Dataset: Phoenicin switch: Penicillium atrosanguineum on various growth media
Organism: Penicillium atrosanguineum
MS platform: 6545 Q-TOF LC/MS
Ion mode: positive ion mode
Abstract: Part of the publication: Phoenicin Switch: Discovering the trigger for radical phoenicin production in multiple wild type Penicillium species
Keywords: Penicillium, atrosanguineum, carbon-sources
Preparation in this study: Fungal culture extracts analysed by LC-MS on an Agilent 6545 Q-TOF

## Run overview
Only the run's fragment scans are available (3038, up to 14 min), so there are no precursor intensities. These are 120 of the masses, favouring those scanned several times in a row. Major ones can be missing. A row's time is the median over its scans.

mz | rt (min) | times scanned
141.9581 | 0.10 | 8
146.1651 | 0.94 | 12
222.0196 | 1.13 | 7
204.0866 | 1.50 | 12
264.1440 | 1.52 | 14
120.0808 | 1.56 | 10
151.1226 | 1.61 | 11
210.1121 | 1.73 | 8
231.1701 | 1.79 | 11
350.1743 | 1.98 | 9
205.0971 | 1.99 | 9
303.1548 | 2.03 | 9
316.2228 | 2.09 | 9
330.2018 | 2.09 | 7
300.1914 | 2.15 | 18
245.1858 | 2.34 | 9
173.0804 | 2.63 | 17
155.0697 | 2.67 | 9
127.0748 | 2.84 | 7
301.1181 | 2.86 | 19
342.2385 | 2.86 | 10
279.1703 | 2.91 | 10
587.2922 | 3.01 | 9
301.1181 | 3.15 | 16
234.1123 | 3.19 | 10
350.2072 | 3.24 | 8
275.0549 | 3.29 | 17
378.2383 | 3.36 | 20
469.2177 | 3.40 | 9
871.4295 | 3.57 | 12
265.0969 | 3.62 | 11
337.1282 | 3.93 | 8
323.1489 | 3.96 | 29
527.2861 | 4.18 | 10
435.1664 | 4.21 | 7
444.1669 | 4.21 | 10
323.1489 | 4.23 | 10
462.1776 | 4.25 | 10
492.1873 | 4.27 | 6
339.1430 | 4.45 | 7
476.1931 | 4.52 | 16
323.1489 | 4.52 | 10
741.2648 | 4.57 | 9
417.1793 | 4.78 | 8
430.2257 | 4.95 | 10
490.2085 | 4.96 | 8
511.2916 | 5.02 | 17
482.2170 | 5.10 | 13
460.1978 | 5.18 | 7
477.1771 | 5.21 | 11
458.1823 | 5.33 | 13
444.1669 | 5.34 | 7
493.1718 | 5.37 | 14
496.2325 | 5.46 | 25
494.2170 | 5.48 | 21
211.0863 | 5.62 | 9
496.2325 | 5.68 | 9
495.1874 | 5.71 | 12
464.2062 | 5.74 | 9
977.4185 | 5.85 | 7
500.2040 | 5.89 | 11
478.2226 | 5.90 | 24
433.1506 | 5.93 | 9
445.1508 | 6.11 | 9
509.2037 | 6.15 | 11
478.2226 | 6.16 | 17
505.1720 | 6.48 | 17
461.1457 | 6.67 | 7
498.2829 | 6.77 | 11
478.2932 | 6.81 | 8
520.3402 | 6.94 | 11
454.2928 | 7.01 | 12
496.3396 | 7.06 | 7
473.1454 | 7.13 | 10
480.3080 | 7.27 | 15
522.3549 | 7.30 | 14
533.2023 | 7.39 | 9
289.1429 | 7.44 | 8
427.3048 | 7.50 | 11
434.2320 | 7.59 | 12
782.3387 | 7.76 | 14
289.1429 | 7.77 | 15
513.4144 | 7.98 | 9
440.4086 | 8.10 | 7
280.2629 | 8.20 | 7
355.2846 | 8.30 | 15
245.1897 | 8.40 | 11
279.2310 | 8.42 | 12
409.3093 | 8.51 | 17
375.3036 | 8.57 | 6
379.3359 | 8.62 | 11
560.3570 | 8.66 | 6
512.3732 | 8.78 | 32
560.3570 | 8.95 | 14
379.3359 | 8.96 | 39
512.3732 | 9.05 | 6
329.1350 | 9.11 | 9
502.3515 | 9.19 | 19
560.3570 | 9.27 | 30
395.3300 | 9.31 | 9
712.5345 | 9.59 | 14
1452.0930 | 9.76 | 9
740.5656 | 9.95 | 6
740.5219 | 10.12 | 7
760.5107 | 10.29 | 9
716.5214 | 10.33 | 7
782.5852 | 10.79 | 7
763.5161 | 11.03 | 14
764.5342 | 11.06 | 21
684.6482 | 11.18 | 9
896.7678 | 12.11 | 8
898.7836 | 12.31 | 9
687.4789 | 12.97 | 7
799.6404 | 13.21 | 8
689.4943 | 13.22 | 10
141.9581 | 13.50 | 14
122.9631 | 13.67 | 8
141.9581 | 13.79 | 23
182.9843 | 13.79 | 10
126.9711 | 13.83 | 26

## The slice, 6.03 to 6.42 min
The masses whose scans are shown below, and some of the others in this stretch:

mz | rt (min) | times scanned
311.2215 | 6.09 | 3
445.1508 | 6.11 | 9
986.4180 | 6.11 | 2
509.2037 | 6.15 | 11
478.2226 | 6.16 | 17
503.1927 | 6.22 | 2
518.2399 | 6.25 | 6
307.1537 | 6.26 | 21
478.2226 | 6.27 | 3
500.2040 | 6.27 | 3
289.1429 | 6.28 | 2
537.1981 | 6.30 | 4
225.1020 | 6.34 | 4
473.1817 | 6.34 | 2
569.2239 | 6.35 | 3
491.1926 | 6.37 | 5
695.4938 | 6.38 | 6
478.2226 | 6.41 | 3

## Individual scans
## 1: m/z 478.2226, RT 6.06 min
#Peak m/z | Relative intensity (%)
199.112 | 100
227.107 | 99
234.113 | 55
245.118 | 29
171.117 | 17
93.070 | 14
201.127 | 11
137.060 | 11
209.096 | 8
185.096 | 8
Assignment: Ion formula probably C28H32NO6+. Estimated probability 0.72.
Fragment ions: 93.070: C7H9+; 137.060: C8H9O2+; 171.117: C13H15+; 185.096: C13H13O+; 199.112: C14H15O+; 201.127: C14H17O+; 209.096: C15H13O+; 227.107: C15H15O2+; 234.113: C13H16NO3+; 245.118: C15H17O3+

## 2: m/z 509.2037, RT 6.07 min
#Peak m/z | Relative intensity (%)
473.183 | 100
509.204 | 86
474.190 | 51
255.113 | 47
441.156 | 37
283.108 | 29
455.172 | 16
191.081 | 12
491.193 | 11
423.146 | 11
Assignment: Ion C26H29N4O7+, likely [M+H]+ of C26H28N4O7; structure open. Estimated probability 0.85.
Candidates for C26H28N4O7 [M+H]+, with the chance of each: COC(=O)C(CC1(O)c2ccccc2N2C(=O)C(C)(C)N(O)C21)n1c(C(C)O)nc2ccccc2c1=O (in silico), p=0.16; other, p=0.84
Fragment ions: 191.081: C10H11N2O2+; 255.113: C15H15N2O2+; 283.108: C16H15N2O3+; 423.146: C25H19N4O3+; 441.156: C25H21N4O4+; 455.172: C26H23N4O4+; 473.183: C26H25N4O5+; 474.190: C26H26N4O5+•; 491.193: C26H27N4O6+; 509.204: precursor

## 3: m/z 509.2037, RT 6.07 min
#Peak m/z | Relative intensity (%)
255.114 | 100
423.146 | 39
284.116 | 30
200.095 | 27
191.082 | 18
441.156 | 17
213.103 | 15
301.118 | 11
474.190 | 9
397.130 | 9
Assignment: Ion C26H29N4O7+, likely [M+H]+ of C26H28N4O7; structure open. Estimated probability 0.94. Likely class: Carboxylic acids and derivatives.
Candidates for C26H28N4O7 [M+H]+, with the chance of each: COC(=O)C(CC1(O)c2ccccc2N2C(=O)C(C)(C)N(O)C21)n1c(C(C)O)nc2ccccc2c1=O (in silico), p=0.22; other, p=0.78
Fragment ions: 191.082: C10H11N2O2+; 200.095: C12H12N2O+•; 213.103: C13H13N2O+; 255.114: C15H15N2O2+; 284.116: C16H16N2O3+•; 301.118: C16H17N2O4+; 397.130: C23H17N4O3+; 423.146: C25H19N4O3+; 441.156: C25H21N4O4+

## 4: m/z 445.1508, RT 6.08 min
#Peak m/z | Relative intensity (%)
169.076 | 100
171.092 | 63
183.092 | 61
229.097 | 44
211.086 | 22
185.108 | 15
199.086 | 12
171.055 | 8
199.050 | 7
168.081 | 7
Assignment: Ion C24H21N4O5+, likely [M+H]+ of C24H20N4O5; structure open. Estimated probability 0.79.
Candidates for C24H20N4O5 [M+H]+, with the chance of each: CC(=O)N1C(C)C(=O)N2c3ccccc3C3(CC(n4cnc5ccccc5c4=O)C(=O)O3)C21, p=0.10; CC(=O)c1nc2ccccc2c(=O)n1C1CC2(OC1=O)c1ccccc1N1C(=O)C(C)NC12 (in silico), p=0.07; other, p=0.83
Fragment ions: 168.081: C12H10N+; 169.076: C11H9N2+; 171.055: C10H7N2O+; 171.092: C11H11N2+; 183.092: C12H11N2+; 185.108: C12H13N2+; 199.050: C11H7N2O2+; 199.086: C12H11N2O+; 211.086: C13H11N2O+; 229.097: C13H13N2O2+

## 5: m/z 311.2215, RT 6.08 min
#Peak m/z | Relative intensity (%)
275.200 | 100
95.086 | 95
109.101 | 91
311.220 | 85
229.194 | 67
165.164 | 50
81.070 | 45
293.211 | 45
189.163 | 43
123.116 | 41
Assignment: Neutral losses: H2O to 293.211, 2 H2O to 275.200, C6H10O4 to 165.164. Formula candidates: C18H31O4+, score 0.91. Assuming C18H31O4+: assigned product ions: 293.211 C18H29O3+, 275.200 C18H27O2+, 229.194 C17H25+, 189.163 C14H21+, 165.164 C12H21+, 123.116 C9H15+, 109.101 C8H13+, 95.086 C7H11+, 81.070 C6H9+.

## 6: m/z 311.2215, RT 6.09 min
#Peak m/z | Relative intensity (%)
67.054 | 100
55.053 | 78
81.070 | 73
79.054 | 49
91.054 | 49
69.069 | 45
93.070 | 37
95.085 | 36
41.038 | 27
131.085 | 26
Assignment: The ion is C18H31O4+. Estimated probability 1.00.
Candidates for C18H30O4 [M+H]+, with the chance of each: Sterebin A, CC(=O)C=CC1C(C)(O)C(O)C(O)C2C(C)(C)CCCC21C, p=0.23; other, p=0.77
Fragment ions: 55.053: C4H7+; 67.054: C5H7+; 69.069: C5H9+; 79.054: C6H7+; 81.070: C6H9+; 91.054: C7H7+; 93.070: C7H9+; 95.085: C7H11+; 131.085: C10H11+

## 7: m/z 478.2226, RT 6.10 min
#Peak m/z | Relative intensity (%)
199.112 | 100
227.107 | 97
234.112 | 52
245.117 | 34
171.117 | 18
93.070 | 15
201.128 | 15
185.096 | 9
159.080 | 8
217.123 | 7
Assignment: Ion C28H32NO6+, likely [M+H]+ of C28H31NO6; structure open. Estimated probability 0.78.
Fragment ions: 93.070: C7H9+; 159.080: C11H11O+; 171.117: C13H15+; 185.096: C13H13O+; 199.112: C14H15O+; 201.128: C14H17O+; 217.123: C14H17O2+; 227.107: C15H15O2+; 234.112: C13H16NO3+; 245.117: C15H17O3+

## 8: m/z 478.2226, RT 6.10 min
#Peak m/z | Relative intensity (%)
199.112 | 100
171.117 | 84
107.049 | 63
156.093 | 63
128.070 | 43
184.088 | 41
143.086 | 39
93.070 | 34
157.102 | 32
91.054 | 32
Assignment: Ion formula probably C28H32NO6+. A better scan would help confirm this. Estimated probability 0.71.
Fragment ions: 91.054: C7H7+; 93.070: C7H9+; 107.049: C7H7O+; 128.070: C6H10NO2+; 143.086: C11H11+; 156.093: C12H12+•; 157.102: C12H13+; 171.117: C13H15+; 184.088: C13H12O+•; 199.112: C14H15O+

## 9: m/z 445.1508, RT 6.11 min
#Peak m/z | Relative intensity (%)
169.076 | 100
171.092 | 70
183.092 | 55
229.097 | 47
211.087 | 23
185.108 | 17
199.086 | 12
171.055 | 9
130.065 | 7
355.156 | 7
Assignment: Ion C24H21N4O5+, likely [M+H]+ of C24H20N4O5; structure open. Estimated probability 0.79.
Candidates for C24H20N4O5 [M+H]+, with the chance of each: CC(=O)N1C(C)C(=O)N2c3ccccc3C3(CC(n4cnc5ccccc5c4=O)C(=O)O3)C21, p=0.10; CC(=O)c1nc2ccccc2c(=O)n1C1CC2(OC1=O)c1ccccc1N1C(=O)C(C)NC12 (in silico), p=0.07; other, p=0.83
Fragment ions: 130.065: C9H8N+; 169.076: C11H9N2+; 171.055: C10H7N2O+; 171.092: C11H11N2+; 183.092: C12H11N2+; 185.108: C12H13N2+; 199.086: C12H11N2O+; 211.087: C13H11N2O+; 229.097: C13H13N2O2+; 355.156: C22H19N4O+

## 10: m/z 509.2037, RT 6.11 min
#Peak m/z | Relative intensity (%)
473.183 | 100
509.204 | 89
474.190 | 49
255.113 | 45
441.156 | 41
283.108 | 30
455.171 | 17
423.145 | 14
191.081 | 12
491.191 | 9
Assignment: Ion C26H29N4O7+, likely [M+H]+ of C26H28N4O7; structure open. Estimated probability 0.85.
Candidates for C26H28N4O7 [M+H]+, with the chance of each: COC(=O)C(CC1(O)c2ccccc2N2C(=O)C(C)(C)N(O)C21)n1c(C(C)O)nc2ccccc2c1=O (in silico), p=0.16; other, p=0.84
Fragment ions: 191.081: C10H11N2O2+; 255.113: C15H15N2O2+; 283.108: C16H15N2O3+; 441.156: C25H21N4O4+; 455.171: C26H23N4O4+; 473.183: C26H25N4O5+; 474.190: C26H26N4O5+•; 491.191: C26H27N4O6+; 509.204: precursor

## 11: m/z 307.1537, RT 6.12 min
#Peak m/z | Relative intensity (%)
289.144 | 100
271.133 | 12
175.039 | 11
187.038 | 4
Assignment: Ion C17H23O5+, likely [M+H]+ of C17H22O5; structure open.

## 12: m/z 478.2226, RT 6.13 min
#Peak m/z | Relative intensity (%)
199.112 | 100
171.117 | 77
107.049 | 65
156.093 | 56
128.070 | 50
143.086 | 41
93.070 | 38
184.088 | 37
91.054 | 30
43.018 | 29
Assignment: Ion formula probably C28H32NO6+. A better scan would help confirm this. Estimated probability 0.71.
Fragment ions: 43.018: C2H3O+; 91.054: C7H7+; 93.070: C7H9+; 107.049: C7H7O+; 128.070: C6H10NO2+; 143.086: C11H11+; 156.093: C12H12+•; 171.117: C13H15+; 184.088: C13H12O+•; 199.112: C14H15O+

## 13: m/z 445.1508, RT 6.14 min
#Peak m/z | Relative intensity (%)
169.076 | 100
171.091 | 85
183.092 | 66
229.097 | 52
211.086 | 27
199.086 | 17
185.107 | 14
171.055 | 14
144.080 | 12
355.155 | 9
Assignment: Ion C24H21N4O5+, likely [M+H]+ of C24H20N4O5; structure open. Estimated probability 0.79.
Candidates for C24H20N4O5 [M+H]+, with the chance of each: CC(=O)N1C(C)C(=O)N2c3ccccc3C3(CC(n4cnc5ccccc5c4=O)C(=O)O3)C21, p=0.10; CC(=O)c1nc2ccccc2c(=O)n1C1CC2(OC1=O)c1ccccc1N1C(=O)C(C)NC12 (in silico), p=0.07; other, p=0.83
Fragment ions: 144.080: C10H10N+; 169.076: C11H9N2+; 171.055: C10H7N2O+; 171.091: C11H11N2+; 183.092: C12H11N2+; 185.107: C12H13N2+; 199.086: C12H11N2O+; 211.086: C13H11N2O+; 229.097: C13H13N2O2+; 355.155: C22H19N4O+

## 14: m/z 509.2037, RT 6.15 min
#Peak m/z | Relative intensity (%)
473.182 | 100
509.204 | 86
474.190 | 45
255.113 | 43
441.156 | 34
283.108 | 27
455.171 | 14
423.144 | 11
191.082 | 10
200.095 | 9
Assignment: Ion C26H29N4O7+, likely [M+H]+ of C26H28N4O7; structure open. Estimated probability 0.85.
Candidates for C26H28N4O7 [M+H]+, with the chance of each: COC(=O)C(CC1(O)c2ccccc2N2C(=O)C(C)(C)N(O)C21)n1c(C(C)O)nc2ccccc2c1=O (in silico), p=0.16; other, p=0.84
Fragment ions: 191.082: C10H11N2O2+; 255.113: C15H15N2O2+; 283.108: C16H15N2O3+; 441.156: C25H21N4O4+; 455.171: C26H23N4O4+; 473.182: C26H25N4O5+; 474.190: C26H26N4O5+•; 509.204: precursor

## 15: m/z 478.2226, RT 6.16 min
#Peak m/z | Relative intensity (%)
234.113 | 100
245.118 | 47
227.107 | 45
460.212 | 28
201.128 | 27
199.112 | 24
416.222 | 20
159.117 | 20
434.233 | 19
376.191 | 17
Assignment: Ion C28H32NO6+, likely [M+H]+ of C28H31NO6; structure open. Estimated probability 0.79.
Fragment ions: 159.117: C12H15+; 199.112: C14H15O+; 201.128: C14H17O+; 227.107: C15H15O2+; 234.113: C13H16NO3+; 245.118: C15H17O3+; 376.191: C24H26NO3+; 416.222: C27H30NO3+; 434.233: C27H32NO4+; 460.212: C28H30NO5+

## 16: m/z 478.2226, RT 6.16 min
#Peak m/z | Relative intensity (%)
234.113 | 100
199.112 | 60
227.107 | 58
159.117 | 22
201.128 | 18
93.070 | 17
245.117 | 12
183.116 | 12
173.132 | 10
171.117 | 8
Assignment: Ion C28H32NO6+, likely [M+H]+ of C28H31NO6; structure open. Estimated probability 0.77.
Fragment ions: 93.070: C7H9+; 159.117: C12H15+; 171.117: C13H15+; 173.132: C13H17+; 183.116: C14H15+; 199.112: C14H15O+; 201.128: C14H17O+; 227.107: C15H15O2+; 234.113: C13H16NO3+; 245.117: C15H17O3+

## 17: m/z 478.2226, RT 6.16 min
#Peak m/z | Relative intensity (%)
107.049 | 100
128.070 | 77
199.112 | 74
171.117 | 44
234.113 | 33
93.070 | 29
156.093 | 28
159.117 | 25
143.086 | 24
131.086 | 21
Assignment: Ion formula probably C28H32NO6+. A better scan would help confirm this. Estimated probability 0.71.
Fragment ions: 93.070: C7H9+; 107.049: C7H7O+; 128.070: C6H10NO2+; 131.086: C10H11+; 143.086: C11H11+; 156.093: C12H12+•; 159.117: C12H15+; 171.117: C13H15+; 199.112: C14H15O+; 234.113: C13H16NO3+

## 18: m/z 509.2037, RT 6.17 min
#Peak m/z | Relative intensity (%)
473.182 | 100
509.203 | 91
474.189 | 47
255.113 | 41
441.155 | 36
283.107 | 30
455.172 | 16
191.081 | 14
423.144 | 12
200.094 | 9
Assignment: Ion C26H29N4O7+, likely [M+H]+ of C26H28N4O7; structure open. Estimated probability 0.85.
Candidates for C26H28N4O7 [M+H]+, with the chance of each: COC(=O)C(CC1(O)c2ccccc2N2C(=O)C(C)(C)N(O)C21)n1c(C(C)O)nc2ccccc2c1=O (in silico), p=0.16; other, p=0.84
Fragment ions: 191.081: C10H11N2O2+; 255.113: C15H15N2O2+; 283.107: C16H15N2O3+; 441.155: C25H21N4O4+; 455.172: C26H23N4O4+; 473.182: C26H25N4O5+; 474.189: C26H26N4O5+•; 509.203: precursor

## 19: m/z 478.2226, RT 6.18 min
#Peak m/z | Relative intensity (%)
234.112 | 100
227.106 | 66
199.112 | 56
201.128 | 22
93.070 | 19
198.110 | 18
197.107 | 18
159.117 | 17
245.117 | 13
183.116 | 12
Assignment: Ion formula probably C28H32NO6+. Estimated probability 0.72.
Fragment ions: 93.070: C7H9+; 159.117: C12H15+; 183.116: C14H15+; 199.112: C14H15O+; 201.128: C14H17O+; 227.106: C15H15O2+; 234.112: C13H16NO3+; 245.117: C15H17O3+

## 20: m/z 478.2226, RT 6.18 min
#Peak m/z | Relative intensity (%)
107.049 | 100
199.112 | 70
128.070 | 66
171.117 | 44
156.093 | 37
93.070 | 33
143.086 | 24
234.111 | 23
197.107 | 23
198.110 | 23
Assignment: Ion formula probably C28H32NO6+. A better scan would help confirm this. Estimated probability 0.71.
Fragment ions: 93.070: C7H9+; 107.049: C7H7O+; 128.070: C6H10NO2+; 143.086: C11H11+; 156.093: C12H12+•; 171.117: C13H15+; 199.112: C14H15O+

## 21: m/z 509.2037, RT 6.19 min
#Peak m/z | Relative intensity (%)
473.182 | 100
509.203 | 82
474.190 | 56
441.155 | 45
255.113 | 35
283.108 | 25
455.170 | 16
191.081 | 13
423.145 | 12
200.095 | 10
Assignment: Ion C26H29N4O7+, likely [M+H]+ of C26H28N4O7; structure open. Estimated probability 0.85.
Candidates for C26H28N4O7 [M+H]+, with the chance of each: COC(=O)C(CC1(O)c2ccccc2N2C(=O)C(C)(C)N(O)C21)n1c(C(C)O)nc2ccccc2c1=O (in silico), p=0.16; other, p=0.84
Fragment ions: 191.081: C10H11N2O2+; 200.095: C12H12N2O+•; 255.113: C15H15N2O2+; 283.108: C16H15N2O3+; 423.145: C25H19N4O3+; 441.155: C25H21N4O4+; 455.170: C26H23N4O4+; 473.182: C26H25N4O5+; 474.190: C26H26N4O5+•; 509.203: precursor

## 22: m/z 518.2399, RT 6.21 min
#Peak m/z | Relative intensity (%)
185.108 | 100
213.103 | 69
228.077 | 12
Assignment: [M+H]+ of C28H31N5O5; best candidate, uncertain: Fiscalin F, COC1(C(C)C)NC(=O)C(CC2(O)c3ccccc3N3C(=O)C(C)(C)NC32)n2c1nc1ccccc1c2=O. Estimated probability 0.61.
Candidates for C28H31N5O5 [M+H]+, with the chance of each: Fiscalin F, COC1(C(C)C)NC(=O)C(CC2(O)c3ccccc3N3C(=O)C(C)(C)NC32)n2c1nc1ccccc1c2=O, p=0.61; other, p=0.39
Fragment ions: 185.108: C12H13N2+; 213.103: C13H13N2O+; 228.077: C12H10N3O2+

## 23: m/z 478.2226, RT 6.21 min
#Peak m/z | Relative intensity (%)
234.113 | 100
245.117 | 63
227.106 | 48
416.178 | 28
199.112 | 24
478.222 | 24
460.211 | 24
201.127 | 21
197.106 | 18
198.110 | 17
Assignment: Ion C28H32NO6+, likely [M+H]+ of C28H31NO6; structure open. Estimated probability 0.77.
Fragment ions: 199.112: C14H15O+; 201.127: C14H17O+; 227.106: C15H15O2+; 234.113: C13H16NO3+; 245.117: C15H17O3+; 460.211: C28H30NO5+; 478.222: precursor

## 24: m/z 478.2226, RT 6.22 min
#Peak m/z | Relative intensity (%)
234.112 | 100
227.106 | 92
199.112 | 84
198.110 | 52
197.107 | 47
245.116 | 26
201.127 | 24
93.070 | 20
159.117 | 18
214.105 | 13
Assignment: Ion formula probably C28H32NO6+. Estimated probability 0.72.
Fragment ions: 93.070: C7H9+; 159.117: C12H15+; 199.112: C14H15O+; 201.127: C14H17O+; 227.106: C15H15O2+; 234.112: C13H16NO3+; 245.116: C15H17O3+

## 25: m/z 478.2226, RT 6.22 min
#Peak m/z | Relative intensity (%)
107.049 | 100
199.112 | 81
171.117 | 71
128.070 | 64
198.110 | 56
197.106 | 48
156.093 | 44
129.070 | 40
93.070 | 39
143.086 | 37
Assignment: Ion formula probably C28H32NO6+. A better scan would help confirm this. Estimated probability 0.71.
Fragment ions: 93.070: C7H9+; 107.049: C7H7O+; 128.070: C6H10NO2+; 129.070: C10H9+; 143.086: C11H11+; 156.093: C12H12+•; 171.117: C13H15+; 199.112: C14H15O+

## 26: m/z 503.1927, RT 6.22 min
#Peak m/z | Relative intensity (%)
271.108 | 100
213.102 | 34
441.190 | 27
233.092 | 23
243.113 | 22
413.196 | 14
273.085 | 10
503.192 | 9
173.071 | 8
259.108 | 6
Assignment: Ion C27H27N4O6+, likely [M+H]+ of C27H26N4O6; structure open. Estimated probability 0.92. Likely class: Carboxylic acids and derivatives.
Candidates for C27H26N4O6 [M+H]+, with the chance of each: CC(=O)OC(C)c1nc2ccccc2c(=O)n1C1CC2(OC1=O)c1ccccc1N1C(=O)C(C)(C)NC12, p=0.35; other, p=0.65
Fragment ions: 173.071: C10H9N2O+; 213.102: C13H13N2O+; 233.092: C12H13N2O3+; 243.113: C14H15N2O2+; 259.108: C14H15N2O3+; 271.108: C15H15N2O3+; 413.196: C25H25N4O2+; 503.192: precursor

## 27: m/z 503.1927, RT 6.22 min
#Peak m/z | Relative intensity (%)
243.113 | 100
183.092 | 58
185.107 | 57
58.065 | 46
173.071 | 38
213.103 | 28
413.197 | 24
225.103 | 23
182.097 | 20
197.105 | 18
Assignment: Ion C27H27N4O6+, likely [M+H]+ of C27H26N4O6; structure open. Estimated probability 0.83. Likely class: Carboxylic acids and derivatives.
Fragment ions: 58.065: C3H8N+; 173.071: C10H9N2O+; 182.097: C13H12N+; 183.092: C12H11N2+; 185.107: C12H13N2+; 197.105: C10H15NO3+•; 213.103: C13H13N2O+; 225.103: C14H13N2O+; 243.113: C14H15N2O2+; 413.197: C25H25N4O2+

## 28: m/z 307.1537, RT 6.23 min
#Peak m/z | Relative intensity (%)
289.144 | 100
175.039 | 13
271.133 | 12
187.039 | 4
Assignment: Ion C17H23O5+, likely [M+H]+ of C17H22O5; structure open. Estimated probability 0.96.
Fragment ions: 175.039: C10H7O3+; 271.133: C17H19O3+; 289.144: C17H21O4+

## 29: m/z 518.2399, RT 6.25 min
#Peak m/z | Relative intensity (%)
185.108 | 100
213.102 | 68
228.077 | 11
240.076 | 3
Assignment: [M+H]+ of C28H31N5O5; best candidate, uncertain: Fiscalin F, COC1(C(C)C)NC(=O)C(CC2(O)c3ccccc3N3C(=O)C(C)(C)NC32)n2c1nc1ccccc1c2=O. Estimated probability 0.61. Likely class: Diazanaphthalenes.
Candidates for C28H31N5O5 [M+H]+, with the chance of each: Fiscalin F, COC1(C(C)C)NC(=O)C(CC2(O)c3ccccc3N3C(=O)C(C)(C)NC32)n2c1nc1ccccc1c2=O, p=0.61; other, p=0.39
Fragment ions: 185.108: C12H13N2+; 213.102: C13H13N2O+; 228.077: C12H10N3O2+

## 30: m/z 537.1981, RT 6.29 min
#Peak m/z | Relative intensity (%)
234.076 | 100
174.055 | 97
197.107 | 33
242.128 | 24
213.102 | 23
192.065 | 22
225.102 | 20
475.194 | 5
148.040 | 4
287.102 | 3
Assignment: Ion C27H29N4O8+, likely [M+H]+ of C27H28N4O8; structure open. A better scan would help confirm this. Estimated probability 0.89.
Fragment ions: 174.055: C10H8NO2+; 192.065: C10H10NO3+; 197.107: C13H13N2+; 213.102: C13H13N2O+; 225.102: C14H13N2O+; 234.076: C12H12NO4+; 242.128: C14H16N3O+

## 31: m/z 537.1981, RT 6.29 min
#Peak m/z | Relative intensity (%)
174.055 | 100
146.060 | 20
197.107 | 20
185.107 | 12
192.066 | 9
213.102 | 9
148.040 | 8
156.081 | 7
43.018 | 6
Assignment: The ion is C27H29N4O8+. A better scan would help confirm this. Estimated probability 0.94.
Fragment ions: 43.018: C2H3O+; 146.060: C9H8NO+; 148.040: C8H6NO2+; 156.081: C11H10N+; 174.055: C10H8NO2+; 185.107: C12H13N2+; 192.066: C10H10NO3+; 197.107: C13H13N2+; 213.102: C13H13N2O+

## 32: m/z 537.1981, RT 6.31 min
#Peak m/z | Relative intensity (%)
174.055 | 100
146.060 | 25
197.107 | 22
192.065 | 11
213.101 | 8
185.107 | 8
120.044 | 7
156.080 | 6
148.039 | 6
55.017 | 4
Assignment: The ion is C27H29N4O8+. A better scan would help confirm this. Estimated probability 0.94.
Fragment ions: 120.044: C7H6NO+; 146.060: C9H8NO+; 148.039: C8H6NO2+; 156.080: C11H10N+; 174.055: C10H8NO2+; 185.107: C12H13N2+; 192.065: C10H10NO3+; 197.107: C13H13N2+; 213.101: C13H13N2O+

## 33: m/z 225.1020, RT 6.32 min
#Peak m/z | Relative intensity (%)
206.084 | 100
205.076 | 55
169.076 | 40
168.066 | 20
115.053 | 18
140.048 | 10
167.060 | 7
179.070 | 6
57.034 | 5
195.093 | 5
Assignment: The ion is C14H13N2O+. Estimated probability 1.00.
Fragment ions: 57.034: C3H5O+; 115.053: C9H7+; 167.060: C11H7N2+; 169.076: C11H9N2+; 206.084: C14H10N2+•

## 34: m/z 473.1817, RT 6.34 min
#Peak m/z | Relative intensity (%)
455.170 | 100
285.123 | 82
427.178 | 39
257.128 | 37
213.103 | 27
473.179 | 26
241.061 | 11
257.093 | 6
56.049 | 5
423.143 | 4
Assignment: Ion C26H25N4O5+, likely [M+H]+ of C26H24N4O5; structure open. Estimated probability 0.82.
Candidates for C26H24N4O5 [M+H]+, with the chance of each: Scedapin B, CC1NC2N(C1=O)c1ccccc1C21CC2n3c(nc4ccccc4c3=O)C(=O)C(C)(C)C2(O)O1, p=0.06; Deoxynortryptoquivalone, CC(C)C(=O)c1nc2ccccc2c(=O)n1C1CC2(OC1=O)c1ccccc1N1C(=O)C(C)NC12, p=0.05; other, p=0.89
Fragment ions: 56.049: C3H6N+; 241.061: C13H9N2O3+; 257.093: C14H13N2O3+; 257.128: C15H17N2O2+; 285.123: C16H17N2O3+; 455.170: C26H23N4O4+; 473.179: precursor

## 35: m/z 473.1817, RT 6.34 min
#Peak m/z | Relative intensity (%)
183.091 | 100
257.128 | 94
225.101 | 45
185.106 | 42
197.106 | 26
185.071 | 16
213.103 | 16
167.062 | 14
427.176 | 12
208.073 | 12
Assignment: Ion formula probably C26H25N4O5+. Another ion of the same compound would help confirm this. Estimated probability 0.67.
Fragment ions: 183.091: C12H11N2+; 185.071: C11H9N2O+; 208.073: C11H12O4+•; 213.103: C13H13N2O+; 257.128: C15H17N2O2+; 427.176: C25H23N4O3+

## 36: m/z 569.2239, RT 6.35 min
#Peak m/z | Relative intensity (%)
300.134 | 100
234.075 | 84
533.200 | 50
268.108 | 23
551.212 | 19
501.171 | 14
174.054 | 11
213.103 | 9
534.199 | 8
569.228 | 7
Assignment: Ion formula probably C28H33N4O9+. Estimated probability 0.53.
Fragment ions: 174.054: C8H6N4O+•; 213.103: C13H13N2O+; 234.075: C12H12NO4+; 268.108: C15H14N3O2+; 300.134: C16H18N3O3+; 551.212: C28H31N4O8+; 569.228: precursor

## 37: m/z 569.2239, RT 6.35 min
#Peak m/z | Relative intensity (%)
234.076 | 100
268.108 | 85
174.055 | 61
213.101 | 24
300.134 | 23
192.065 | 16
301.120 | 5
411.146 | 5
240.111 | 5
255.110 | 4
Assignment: Formula candidates: C28H33N4O9+, score 0.11.

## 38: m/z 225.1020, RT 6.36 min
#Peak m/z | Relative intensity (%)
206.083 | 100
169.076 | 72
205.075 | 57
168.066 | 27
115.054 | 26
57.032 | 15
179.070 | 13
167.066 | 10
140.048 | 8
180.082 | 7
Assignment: The ion is C14H13N2O+. A better scan would help confirm this. Estimated probability 0.98.
Fragment ions: 115.054: C9H7+; 169.076: C11H9N2+; 206.083: C14H10N2+•

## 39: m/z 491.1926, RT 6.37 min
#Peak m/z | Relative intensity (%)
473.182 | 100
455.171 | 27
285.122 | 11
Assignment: Ion formula probably C26H27N4O6+. Estimated probability 0.71.
Fragment ions: 285.122: C16H17N2O3+; 455.171: C26H23N4O4+; 473.182: C26H25N4O5+

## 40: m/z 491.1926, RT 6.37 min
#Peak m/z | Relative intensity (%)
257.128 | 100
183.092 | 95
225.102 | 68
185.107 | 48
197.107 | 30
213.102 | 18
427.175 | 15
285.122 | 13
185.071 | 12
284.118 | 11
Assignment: Ion C26H27N4O6+, likely [M+H]+ of C26H26N4O6; structure open. Estimated probability 0.98.
Fragment ions: 183.092: C12H11N2+; 185.071: C11H9N2O+; 185.107: C12H13N2+; 197.107: C13H13N2+; 213.102: C13H13N2O+; 225.102: C14H13N2O+; 257.128: C15H17N2O2+; 284.118: C19H14N3+; 285.122: C16H17N2O3+; 427.175: C25H23N4O3+

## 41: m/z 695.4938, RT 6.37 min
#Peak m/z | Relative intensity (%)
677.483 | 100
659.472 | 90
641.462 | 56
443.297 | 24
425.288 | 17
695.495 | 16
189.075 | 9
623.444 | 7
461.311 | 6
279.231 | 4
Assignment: Neutral losses: H2O to 677.483, 2 H2O to 659.472, 3 H2O to 641.462.

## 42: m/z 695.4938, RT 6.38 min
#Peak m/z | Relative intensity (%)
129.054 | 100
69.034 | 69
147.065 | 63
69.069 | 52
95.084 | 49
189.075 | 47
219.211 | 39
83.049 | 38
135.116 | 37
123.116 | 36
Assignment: Fragments with one fitting formula: 147.065 C6H11O4+, 123.116 C9H15+, 83.049 C5H7O+, 69.034 C4H5O+.

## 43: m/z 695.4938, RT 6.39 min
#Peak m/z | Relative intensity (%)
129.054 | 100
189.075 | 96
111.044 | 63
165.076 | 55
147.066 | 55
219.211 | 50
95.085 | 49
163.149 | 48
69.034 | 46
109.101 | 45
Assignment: Fragments with one fitting formula: 165.076 C6H13O5+, 147.066 C7H7N4+, 111.044 C6H7O2+, 109.101 C8H13+, 95.085 C7H11+, 69.034 C4H5O+.

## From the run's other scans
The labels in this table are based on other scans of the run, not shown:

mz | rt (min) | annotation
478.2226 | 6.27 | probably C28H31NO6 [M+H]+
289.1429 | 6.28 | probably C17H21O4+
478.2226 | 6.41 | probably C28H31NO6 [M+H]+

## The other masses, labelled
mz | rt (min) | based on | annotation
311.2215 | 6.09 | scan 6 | C18H31O4+
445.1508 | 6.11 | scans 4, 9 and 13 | probably C24H20N4O5 [M+H]+
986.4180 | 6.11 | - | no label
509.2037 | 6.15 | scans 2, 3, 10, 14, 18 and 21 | probably C26H28N4O7 [M+H]+
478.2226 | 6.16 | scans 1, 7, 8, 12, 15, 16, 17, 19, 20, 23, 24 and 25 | probably C28H31NO6 [M+H]+
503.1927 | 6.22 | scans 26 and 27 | probably C27H26N4O6 [M+H]+
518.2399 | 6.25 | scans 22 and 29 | tentatively Fiscalin F, C28H31N5O5 [M+H]+
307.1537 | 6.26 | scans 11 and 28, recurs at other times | probably C17H22O5 [M+H]+ (perhaps background, or a peak's tail)
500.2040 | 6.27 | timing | probably [M+Na]+ of the molecule that gives 478.2226 (C28H31NO6)
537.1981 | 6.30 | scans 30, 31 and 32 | probably C27H28N4O8 [M+H]+
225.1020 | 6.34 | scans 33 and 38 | C14H13N2O+
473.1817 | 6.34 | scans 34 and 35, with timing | probably [M+H-H2O]+ of the molecule that gives 491.1926 (C26H26N4O6)
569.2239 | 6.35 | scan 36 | tentatively C28H33N4O9+
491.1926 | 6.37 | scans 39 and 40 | probably C26H26N4O6 [M+H]+
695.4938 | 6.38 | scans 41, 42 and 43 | no label

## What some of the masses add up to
- At 6.27 min, 2 masses probably come from one molecule, C28H31NO6: 478.2226 [M+H]+ and 500.2040 [M+Na]+.
- At 6.37 min, 2 masses probably come from one molecule, C26H26N4O6: 491.1926 [M+H]+ and 473.1817 [M+H-H2O]+.